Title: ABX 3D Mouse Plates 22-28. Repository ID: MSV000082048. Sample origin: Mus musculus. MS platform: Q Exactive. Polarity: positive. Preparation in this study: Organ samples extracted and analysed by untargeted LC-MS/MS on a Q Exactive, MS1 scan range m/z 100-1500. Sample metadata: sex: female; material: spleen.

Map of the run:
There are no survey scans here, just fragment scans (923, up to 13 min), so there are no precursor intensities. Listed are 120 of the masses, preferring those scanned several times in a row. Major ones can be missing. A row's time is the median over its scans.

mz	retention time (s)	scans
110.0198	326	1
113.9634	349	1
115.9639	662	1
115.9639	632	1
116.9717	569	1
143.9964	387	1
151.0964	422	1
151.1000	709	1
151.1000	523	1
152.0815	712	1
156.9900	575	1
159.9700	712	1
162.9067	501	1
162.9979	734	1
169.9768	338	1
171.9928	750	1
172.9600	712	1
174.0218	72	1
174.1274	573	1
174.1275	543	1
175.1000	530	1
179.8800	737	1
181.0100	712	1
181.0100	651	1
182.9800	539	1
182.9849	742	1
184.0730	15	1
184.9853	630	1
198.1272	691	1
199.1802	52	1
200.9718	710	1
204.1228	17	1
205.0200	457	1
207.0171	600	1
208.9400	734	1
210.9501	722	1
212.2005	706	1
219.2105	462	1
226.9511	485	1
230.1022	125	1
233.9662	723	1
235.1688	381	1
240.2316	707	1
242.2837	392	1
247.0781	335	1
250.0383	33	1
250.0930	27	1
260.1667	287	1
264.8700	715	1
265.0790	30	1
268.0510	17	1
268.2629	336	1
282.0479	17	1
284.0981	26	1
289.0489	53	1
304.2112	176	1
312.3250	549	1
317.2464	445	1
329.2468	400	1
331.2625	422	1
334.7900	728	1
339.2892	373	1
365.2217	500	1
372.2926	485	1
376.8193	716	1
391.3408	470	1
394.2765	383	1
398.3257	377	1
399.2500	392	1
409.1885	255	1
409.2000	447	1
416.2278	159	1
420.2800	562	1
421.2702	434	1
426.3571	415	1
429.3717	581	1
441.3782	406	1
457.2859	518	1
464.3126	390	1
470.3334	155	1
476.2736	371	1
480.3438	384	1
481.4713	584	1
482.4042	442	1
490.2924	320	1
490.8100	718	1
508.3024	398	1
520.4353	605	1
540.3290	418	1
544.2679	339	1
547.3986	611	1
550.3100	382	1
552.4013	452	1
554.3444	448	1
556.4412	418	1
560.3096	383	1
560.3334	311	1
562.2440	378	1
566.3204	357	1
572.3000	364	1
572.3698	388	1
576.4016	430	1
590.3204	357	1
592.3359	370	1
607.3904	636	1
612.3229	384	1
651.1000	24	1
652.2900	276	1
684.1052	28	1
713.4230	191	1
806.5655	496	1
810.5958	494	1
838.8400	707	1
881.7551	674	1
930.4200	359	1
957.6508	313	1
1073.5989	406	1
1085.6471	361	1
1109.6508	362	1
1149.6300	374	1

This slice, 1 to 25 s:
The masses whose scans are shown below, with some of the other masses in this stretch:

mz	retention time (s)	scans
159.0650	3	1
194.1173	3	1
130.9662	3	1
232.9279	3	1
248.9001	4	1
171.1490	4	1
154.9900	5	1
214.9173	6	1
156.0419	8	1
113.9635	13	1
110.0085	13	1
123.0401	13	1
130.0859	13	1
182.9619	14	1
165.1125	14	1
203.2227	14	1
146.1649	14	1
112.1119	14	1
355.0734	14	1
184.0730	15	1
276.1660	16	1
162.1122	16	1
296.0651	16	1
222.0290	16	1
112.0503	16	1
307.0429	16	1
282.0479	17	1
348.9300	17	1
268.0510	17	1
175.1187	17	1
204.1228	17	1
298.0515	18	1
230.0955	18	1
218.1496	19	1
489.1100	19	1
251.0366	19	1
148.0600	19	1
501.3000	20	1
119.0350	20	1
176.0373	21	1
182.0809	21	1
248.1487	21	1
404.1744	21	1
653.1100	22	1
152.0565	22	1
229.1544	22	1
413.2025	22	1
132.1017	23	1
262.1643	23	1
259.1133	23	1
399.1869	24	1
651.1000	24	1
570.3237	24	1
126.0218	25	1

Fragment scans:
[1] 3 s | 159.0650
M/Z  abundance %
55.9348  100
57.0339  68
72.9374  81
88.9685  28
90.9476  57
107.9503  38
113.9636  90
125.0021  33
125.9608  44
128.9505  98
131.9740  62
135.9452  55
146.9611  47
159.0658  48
Ion formula probably C7H11O4+. This scan alone may not settle the call. Much of the strong signal is not assigned to this ion.

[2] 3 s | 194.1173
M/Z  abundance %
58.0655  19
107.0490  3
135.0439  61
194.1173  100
[M]+ of C11H16NO2; best candidate, uncertain: (4-carboxyphenyl)methyl-trimethylazanium, C[N+](C)(C)Cc1ccc(C(=O)O)cc1.
Peaks:
m/z 58.0655 C3H8N+ loss of C8H8O2
m/z 107.0490 C7H7O+ loss of C4H9NO
m/z 135.0439 C8H7O2+ loss of C3H9N
m/z 194.1173 C11H16NO2+ (precursor)
Candidates for C11H16NO2 [M]+, with the chance of each:
(4-carboxyphenyl)methyl-trimethylazanium, C[N+](C)(C)Cc1ccc(C(=O)O)cc1 (0.58)
(3-carboxyphenyl)methyl-trimethylazanium, C[N+](C)(C)Cc1cccc(C(=O)O)c1 (0.06)
something else (0.36)

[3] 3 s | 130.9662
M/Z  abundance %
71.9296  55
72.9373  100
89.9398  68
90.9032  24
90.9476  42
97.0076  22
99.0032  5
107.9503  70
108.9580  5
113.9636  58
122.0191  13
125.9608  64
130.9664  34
Likely iron adduct ion: FeC2H5NO2+.

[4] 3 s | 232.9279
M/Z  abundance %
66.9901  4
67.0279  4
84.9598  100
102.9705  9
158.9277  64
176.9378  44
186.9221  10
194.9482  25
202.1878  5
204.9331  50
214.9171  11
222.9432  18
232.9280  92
Reads as inorganic or metal-containing ion.

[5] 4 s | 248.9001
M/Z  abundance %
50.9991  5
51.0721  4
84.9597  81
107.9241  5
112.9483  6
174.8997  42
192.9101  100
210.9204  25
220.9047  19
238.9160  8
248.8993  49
Reads as inorganic or metal-containing ion.

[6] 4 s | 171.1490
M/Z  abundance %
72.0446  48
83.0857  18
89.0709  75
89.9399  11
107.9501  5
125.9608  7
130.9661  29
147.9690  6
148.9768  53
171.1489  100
[M+H]+ of C9H18N2O; best candidate, uncertain: 3-Cyclohexyl-1,1-dimethylurea, CN(C)C(=O)NC1CCCCC1.
Peaks:
m/z 72.0446 C3H6NO+ loss of C6H13N
m/z 83.0857 C6H11+ loss of C3H8N2O
m/z 89.0709 C3H9N2O+ loss of C6H10
m/z 171.1489 C9H19N2O+ (precursor)
Candidates for C9H18N2O [M+H]+, with the chance of each:
3-Cyclohexyl-1,1-dimethylurea, CN(C)C(=O)NC1CCCCC1 (0.59)
something else (0.41)

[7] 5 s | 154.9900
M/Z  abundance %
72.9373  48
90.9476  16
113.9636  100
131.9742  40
Reads as inorganic or metal-containing ion.

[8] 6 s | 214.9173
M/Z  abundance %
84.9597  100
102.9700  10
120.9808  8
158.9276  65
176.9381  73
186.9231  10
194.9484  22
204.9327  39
Reads as inorganic or metal-containing ion.

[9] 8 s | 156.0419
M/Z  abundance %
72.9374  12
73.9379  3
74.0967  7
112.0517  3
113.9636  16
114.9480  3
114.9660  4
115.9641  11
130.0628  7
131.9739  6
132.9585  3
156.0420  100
Reads as inorganic or metal-containing ion. This scan alone may not settle the call.

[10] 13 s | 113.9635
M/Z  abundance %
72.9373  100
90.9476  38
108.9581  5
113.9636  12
Likely iron adduct ion: FeC2H4NO+.

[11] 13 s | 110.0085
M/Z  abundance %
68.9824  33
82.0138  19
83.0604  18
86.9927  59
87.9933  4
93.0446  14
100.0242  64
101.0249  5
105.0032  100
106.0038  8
Likely magnesium adduct ion: MgC3H4NO2+.

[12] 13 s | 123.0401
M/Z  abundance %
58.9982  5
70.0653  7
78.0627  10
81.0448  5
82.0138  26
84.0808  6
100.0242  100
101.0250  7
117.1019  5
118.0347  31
Likely magnesium adduct ion: MgC4H7N2O+.

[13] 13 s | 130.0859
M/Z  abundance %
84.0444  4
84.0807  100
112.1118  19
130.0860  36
[M+H]+ of C6H11NO2; best candidate, uncertain: Pipecolic acid, O=C(O)C1CCCCN1. Likely class: Carboxylic acids and derivatives.
Peaks:
m/z 84.0444 C4H6NO+ loss of C2H6O
m/z 84.0807 C5H10N+ loss of CH2O2
m/z 130.0860 C6H12NO2+ (precursor)
Candidates for C6H11NO2 [M+H]+, with the chance of each:
Pipecolic acid, O=C(O)C1CCCCN1 (0.61)
something else (0.39)

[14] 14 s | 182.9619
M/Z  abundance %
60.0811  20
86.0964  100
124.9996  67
Reads as inorganic or metal-containing ion. This scan alone may not settle the call.

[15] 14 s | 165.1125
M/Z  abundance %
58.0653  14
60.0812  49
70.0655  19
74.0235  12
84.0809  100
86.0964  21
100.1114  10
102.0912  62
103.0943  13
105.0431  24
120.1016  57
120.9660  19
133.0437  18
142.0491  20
By mass alone: 102.0912 C5H12NO+, 100.1114 C6H14N+, 86.0964 C5H12N+, 84.0809 C5H10N+, 70.0655 C4H8N+, 60.0812 C3H10N+, 58.0653 C3H8N+. Formula: undetermined. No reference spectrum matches.

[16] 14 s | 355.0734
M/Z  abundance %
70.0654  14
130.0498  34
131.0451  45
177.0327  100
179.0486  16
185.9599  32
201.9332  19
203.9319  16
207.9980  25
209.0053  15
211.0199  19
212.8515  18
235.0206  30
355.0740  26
[M+H]+ of C10H18N4O6S2; a weak lead is Cys-Gly disulfide, NC(CSSCC(N)C(=O)NCC(=O)O)C(=O)NCC(=O)O or something close to it. Likely class: Carboxylic acids and derivatives.
Peaks:
m/z 70.0654 C4H8N+
m/z 130.0498 C5H8NO3+
m/z 131.0451 C4H7N2O3+
m/z 177.0327 C5H9N2O3S+ loss of C5H10N2O3S
m/z 179.0486 C5H11N2O3S+ loss of C5H8N2O3S
m/z 185.9599 C4N3O4S+
m/z 209.0053 C5H9N2O3S2+ loss of C5H10N2O3
m/z 211.0199 C5H11N2O3S2+ loss of C5H8N2O3
m/z 235.0206 C7H11N2O3S2+ loss of C3H8N2O3
m/z 355.0740 C10H19N4O6S2+ (precursor)

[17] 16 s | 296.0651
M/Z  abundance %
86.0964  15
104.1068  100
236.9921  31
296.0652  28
[M+K]+ of C8H20NO6P, probably Glycero-3-phosphocholine, C[N+](C)(C)CCOP(=O)([O-])OCC(O)CO. Likely class: Glycerophospholipids.
Peaks:
m/z 86.0964 C5H12N+
m/z 104.1068 C5H14NO+ choline
m/z 236.9921 C5H11KO6P+ from *CCOP(=O)([O-])OCC(O)CO
m/z 296.0652 C8H20KNO6P+ (precursor)
Candidates for C8H20NO6P [M+K]+, with the chance of each:
Glycero-3-phosphocholine, C[N+](C)(C)CCOP(=O)([O-])OCC(O)CO (0.87)
something else (0.13)

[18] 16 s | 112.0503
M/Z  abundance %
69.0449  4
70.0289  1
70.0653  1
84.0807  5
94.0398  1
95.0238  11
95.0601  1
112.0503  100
[M+H]+ of C4H5N3O, probably Cytosine, N=c1ccnc(O)[nH]1.
Peaks:
m/z 69.0449 C3H5N2+ loss of HNCO
m/z 70.0289 C3H4NO+ loss of CH2N2
m/z 94.0398 C4H4N3+ loss of H2O
m/z 95.0238 C4H3N2O+ loss of NH3
m/z 112.0503 C4H6N3O+ (precursor)
Candidates for C4H5N3O [M+H]+, with the chance of each:
Cytosine, N=c1ccnc(O)[nH]1 (0.76)
something else (0.24)

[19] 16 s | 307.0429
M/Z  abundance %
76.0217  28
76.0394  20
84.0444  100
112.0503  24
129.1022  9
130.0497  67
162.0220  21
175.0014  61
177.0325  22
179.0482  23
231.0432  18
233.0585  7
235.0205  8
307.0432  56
Precursor loses C5H8O4 to 175.0014. By mass alone: 130.0497 C5H8NO3+, 112.0503 C4H6N3O+, 84.0444 C4H6NO+, 76.0394 C2H6NO2+. Candidate ion formulas, none certain: C8H12N4O7P+ 0.33. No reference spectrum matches.

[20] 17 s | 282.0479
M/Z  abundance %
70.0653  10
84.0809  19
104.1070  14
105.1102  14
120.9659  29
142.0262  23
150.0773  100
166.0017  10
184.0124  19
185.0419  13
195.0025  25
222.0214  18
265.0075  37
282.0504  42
By mass alone: 150.0773 C6H8N5+, 70.0653 C4H8N+. Formula: undetermined. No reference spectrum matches.

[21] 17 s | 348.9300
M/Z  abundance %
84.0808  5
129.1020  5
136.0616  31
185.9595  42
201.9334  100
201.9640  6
Reads as inorganic or metal-containing ion.

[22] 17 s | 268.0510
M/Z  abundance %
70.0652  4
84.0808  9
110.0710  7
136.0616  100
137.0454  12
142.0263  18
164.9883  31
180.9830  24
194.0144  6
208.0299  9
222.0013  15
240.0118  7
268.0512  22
The ion is C9H15KN3O2S+. This ion alone may not settle the call.

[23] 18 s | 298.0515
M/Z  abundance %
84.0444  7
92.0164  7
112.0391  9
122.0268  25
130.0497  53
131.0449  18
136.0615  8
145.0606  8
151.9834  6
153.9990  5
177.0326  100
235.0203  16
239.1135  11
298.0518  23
Likely Cystinylglycine, NC(CSSCC(N)C(=O)NCC(=O)O)C(=O)O or a close isomer (C8H15N3O5S2, [M+H]+). Likely class: Carboxylic acids and derivatives.
Peaks:
m/z 84.0444 C4H6NO+
m/z 92.0164 C2H6NOS+
m/z 112.0391 C5H6NO2+ loss of C3H10N2O3S2
m/z 122.0268 C3H8NO2S+ loss of C5H8N2O3S
m/z 130.0497 C5H8NO3+ loss of C3H8N2O2S2
m/z 131.0449 C4H7N2O3+ loss of C4H9NO2S2
m/z 145.0606 C5H9N2O3+ loss of C3H7NO2S2
m/z 151.9834 C3H6NO2S2+ loss of C5H10N2O3
m/z 153.9990 C3H8NO2S2+ loss of C5H8N2O3
m/z 177.0326 C5H9N2O3S+ loss of C3H7NO2S
m/z 235.0203 C7H11N2O3S2+ loss of CH5NO2
m/z 298.0518 C8H16N3O5S2+ (precursor)

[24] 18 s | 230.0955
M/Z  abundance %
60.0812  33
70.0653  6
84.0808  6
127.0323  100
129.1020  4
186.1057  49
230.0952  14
Level 2: Ergothioneine | C9H15N3O2S | [M+H]+ | C[N+](C)(C)C(Cc1c[nH]c(=S)[nH]1)C(=O)[O-].
Peaks:
m/z 60.0812 C3H10N+ protonated trimethylamine
m/z 127.0323 C5H7N2S+ loss of C4H9NO2
m/z 186.1057 C8H16N3S+ loss of CO2
m/z 230.0952 C9H16N3O2S+ (precursor)

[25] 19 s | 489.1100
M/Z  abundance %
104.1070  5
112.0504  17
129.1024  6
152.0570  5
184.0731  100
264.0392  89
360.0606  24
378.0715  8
By mass alone: 129.1024 C6H13N2O+, 112.0504 C4H6N3O+, 104.1070 C5H14NO+. Formula: undetermined. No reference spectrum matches.

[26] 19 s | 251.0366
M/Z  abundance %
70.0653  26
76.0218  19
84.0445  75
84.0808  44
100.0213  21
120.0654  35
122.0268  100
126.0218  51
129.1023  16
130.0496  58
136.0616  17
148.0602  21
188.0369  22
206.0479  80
Possibly a dimer of the ion at 126.0218. By mass alone: 130.0496 C5H8NO3+. Formula: undetermined. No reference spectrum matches.

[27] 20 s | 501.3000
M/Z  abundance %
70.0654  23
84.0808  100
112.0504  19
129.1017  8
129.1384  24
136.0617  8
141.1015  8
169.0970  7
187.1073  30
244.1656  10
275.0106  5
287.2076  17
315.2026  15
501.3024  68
C22H41N6O7+; most likely C22H40N6O7 as [M+H]+. No structure assigned.
Peaks:
m/z 70.0654 C4H8N+
m/z 84.0808 C5H10N+
m/z 112.0504 C4H6N3O+
m/z 129.1017 C6H13N2O+
m/z 129.1384 C7H17N2+
m/z 136.0617 C5H6N5+
m/z 141.1015 C7H13N2O+
m/z 169.0970 C8H13N2O2+
m/z 187.1073 C8H15N2O3+
m/z 244.1656 C11H22N3O3+
m/z 287.2076 C13H27N4O3+
m/z 315.2026 C14H27N4O4+ loss of C8H14N2O3
m/z 501.3024 C22H41N6O7+ (precursor)
Candidates for C22H40N6O7 [M+H]+, with the chance of each:
CC(NC(=O)C1CCCN1C(=O)C(C)NC(=O)C(CO)NC(=O)C(N)CCCCN(C)C)C(=O)O (in silico) (0.14)
something else (0.86)

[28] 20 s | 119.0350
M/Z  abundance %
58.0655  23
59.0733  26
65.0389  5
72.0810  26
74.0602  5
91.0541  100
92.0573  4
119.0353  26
The ion is C5H3N4+. This ion alone may not settle the call.

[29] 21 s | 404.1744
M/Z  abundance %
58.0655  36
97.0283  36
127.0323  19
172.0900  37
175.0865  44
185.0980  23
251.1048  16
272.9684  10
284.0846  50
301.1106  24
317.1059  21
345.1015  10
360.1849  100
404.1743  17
Precursor loses CO2 to 360.1849. By mass alone: 97.0283 C5H5O2+, 58.0655 C3H8N+. Formula: undetermined. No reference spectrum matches.

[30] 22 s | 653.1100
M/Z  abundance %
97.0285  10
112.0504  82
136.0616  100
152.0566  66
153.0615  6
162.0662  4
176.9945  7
C19H27N8O14P2+; most likely C19H26N8O14P2 as [M+H]+. No structure assigned. Likely class: Pyrimidine nucleotides.
Peaks:
m/z 97.0285 C5H5O2+
m/z 112.0504 C4H6N3O+
m/z 136.0616 C5H6N5+
m/z 152.0566 C5H6N5O+
m/z 162.0662 C8H8N3O+
m/z 176.9945 C5H6O5P+
Candidates for C19H26N8O14P2 [M+H]+, with the chance of each:
Nc1ccn(C2OC(COP(=O)(O)OC3C(CO)OC(n4cnc5c(N)ncnc54)C3OP(=O)(O)O)C(O)C2O)c(=O)n1 (0.11)
Nc1ccn(C2OC(COP(=O)(O)OC3C(COP(=O)(O)O)OC(n4cnc5c(N)ncnc54)C3O)C(O)C2O)c(=O)n1 (0.10)
Nc1ccn(C2OC(COP(=O)(O)OC3C(CO)OC(n4cnc5c(N)ncnc54)C3O)C(OP(=O)(O)O)C2O)c(=O)n1 (0.07)
Nc1ccn(C2OC(COP(=O)(O)OC3C(O)C(COP(=O)(O)O)OC3n3cnc4c(N)ncnc43)C(O)C2O)c(=O)n1 (0.03)
something else (0.69)

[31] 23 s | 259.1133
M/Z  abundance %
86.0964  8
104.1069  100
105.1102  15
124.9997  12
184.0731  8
The ion is C8H21NO6P+. What was isolated is the M+1 isotope of that ion.

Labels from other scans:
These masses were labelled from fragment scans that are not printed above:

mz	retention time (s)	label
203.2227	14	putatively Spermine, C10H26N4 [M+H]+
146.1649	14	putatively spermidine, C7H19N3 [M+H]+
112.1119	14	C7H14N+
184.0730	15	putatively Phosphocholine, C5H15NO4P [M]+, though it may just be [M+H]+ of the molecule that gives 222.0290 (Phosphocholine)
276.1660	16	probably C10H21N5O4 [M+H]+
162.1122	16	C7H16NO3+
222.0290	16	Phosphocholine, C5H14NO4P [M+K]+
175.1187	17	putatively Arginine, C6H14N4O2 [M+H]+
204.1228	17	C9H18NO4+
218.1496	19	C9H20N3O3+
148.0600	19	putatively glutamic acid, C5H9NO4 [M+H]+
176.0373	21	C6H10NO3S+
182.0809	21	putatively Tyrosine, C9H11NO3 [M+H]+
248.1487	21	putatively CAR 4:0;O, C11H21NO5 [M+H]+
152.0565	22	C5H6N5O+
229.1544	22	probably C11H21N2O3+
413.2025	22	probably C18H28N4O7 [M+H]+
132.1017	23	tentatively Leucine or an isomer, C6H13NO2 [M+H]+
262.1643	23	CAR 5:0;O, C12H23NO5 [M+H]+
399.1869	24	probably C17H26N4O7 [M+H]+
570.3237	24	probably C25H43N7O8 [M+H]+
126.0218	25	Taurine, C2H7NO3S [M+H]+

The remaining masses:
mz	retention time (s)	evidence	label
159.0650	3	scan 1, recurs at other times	tentatively C7H11O4+ (the spectrum may be mixed) (perhaps background, or a peak's tail)
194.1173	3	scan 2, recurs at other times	tentatively (4-carboxyphenyl)methyl-trimethylazanium, C11H16NO2 [M]+, usually a lab contaminant (perhaps background, or a peak's tail)
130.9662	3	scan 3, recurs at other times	probably an iron adduct ion (perhaps background, or a peak's tail)
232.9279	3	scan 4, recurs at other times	probably an inorganic or metal-containing ion (perhaps background, or a peak's tail)
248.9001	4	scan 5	probably an inorganic or metal-containing ion
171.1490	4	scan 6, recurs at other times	tentatively 3-Cyclohexyl-1,1-dimethylurea, C9H18N2O [M+H]+ (perhaps background, or a peak's tail)
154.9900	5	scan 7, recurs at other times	probably an inorganic or metal-containing ion (perhaps background, or a peak's tail)
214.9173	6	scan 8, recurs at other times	probably an inorganic or metal-containing ion (perhaps background, or a peak's tail)
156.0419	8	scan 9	probably an inorganic or metal-containing ion
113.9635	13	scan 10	probably an iron adduct ion
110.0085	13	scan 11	probably a magnesium adduct ion
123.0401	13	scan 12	probably a magnesium adduct ion
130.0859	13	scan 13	tentatively Pipecolic acid, C6H11NO2 [M+H]+
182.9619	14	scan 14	probably an inorganic or metal-containing ion
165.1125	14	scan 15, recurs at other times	unassigned (perhaps background, or a peak's tail)
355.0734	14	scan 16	tentatively Cys-Gly disulfide or an isomer, C10H18N4O6S2 [M+H]+
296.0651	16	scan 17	likely Glycero-3-phosphocholine, C8H20NO6P [M+K]+
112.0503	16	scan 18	likely Cytosine, C4H5N3O [M+H]+
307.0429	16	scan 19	unassigned
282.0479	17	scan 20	unassigned
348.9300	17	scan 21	probably an inorganic or metal-containing ion
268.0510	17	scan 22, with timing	probably [M+K]+ of the molecule that gives 230.0955 (putatively Ergothioneine)
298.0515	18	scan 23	likely Cystinylglycine or an isomer, C8H15N3O5S2 [M+H]+
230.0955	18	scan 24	putatively Ergothioneine, C9H15N3O2S [M+H]+
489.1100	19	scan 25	unassigned
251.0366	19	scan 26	unassigned
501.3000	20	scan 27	probably C22H40N6O7 [M+H]+
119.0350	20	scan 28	probably C5H3N4+
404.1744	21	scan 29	unassigned
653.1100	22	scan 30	probably C19H26N8O14P2 [M+H]+
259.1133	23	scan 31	perhaps an isotope peak of C8H21NO6P+
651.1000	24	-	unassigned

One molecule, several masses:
- At 18 s, 2 masses probably come from one molecule, putatively Ergothioneine (C9H15N3O2S): 230.0955 [M+H]+ and 268.0510 [M+K]+.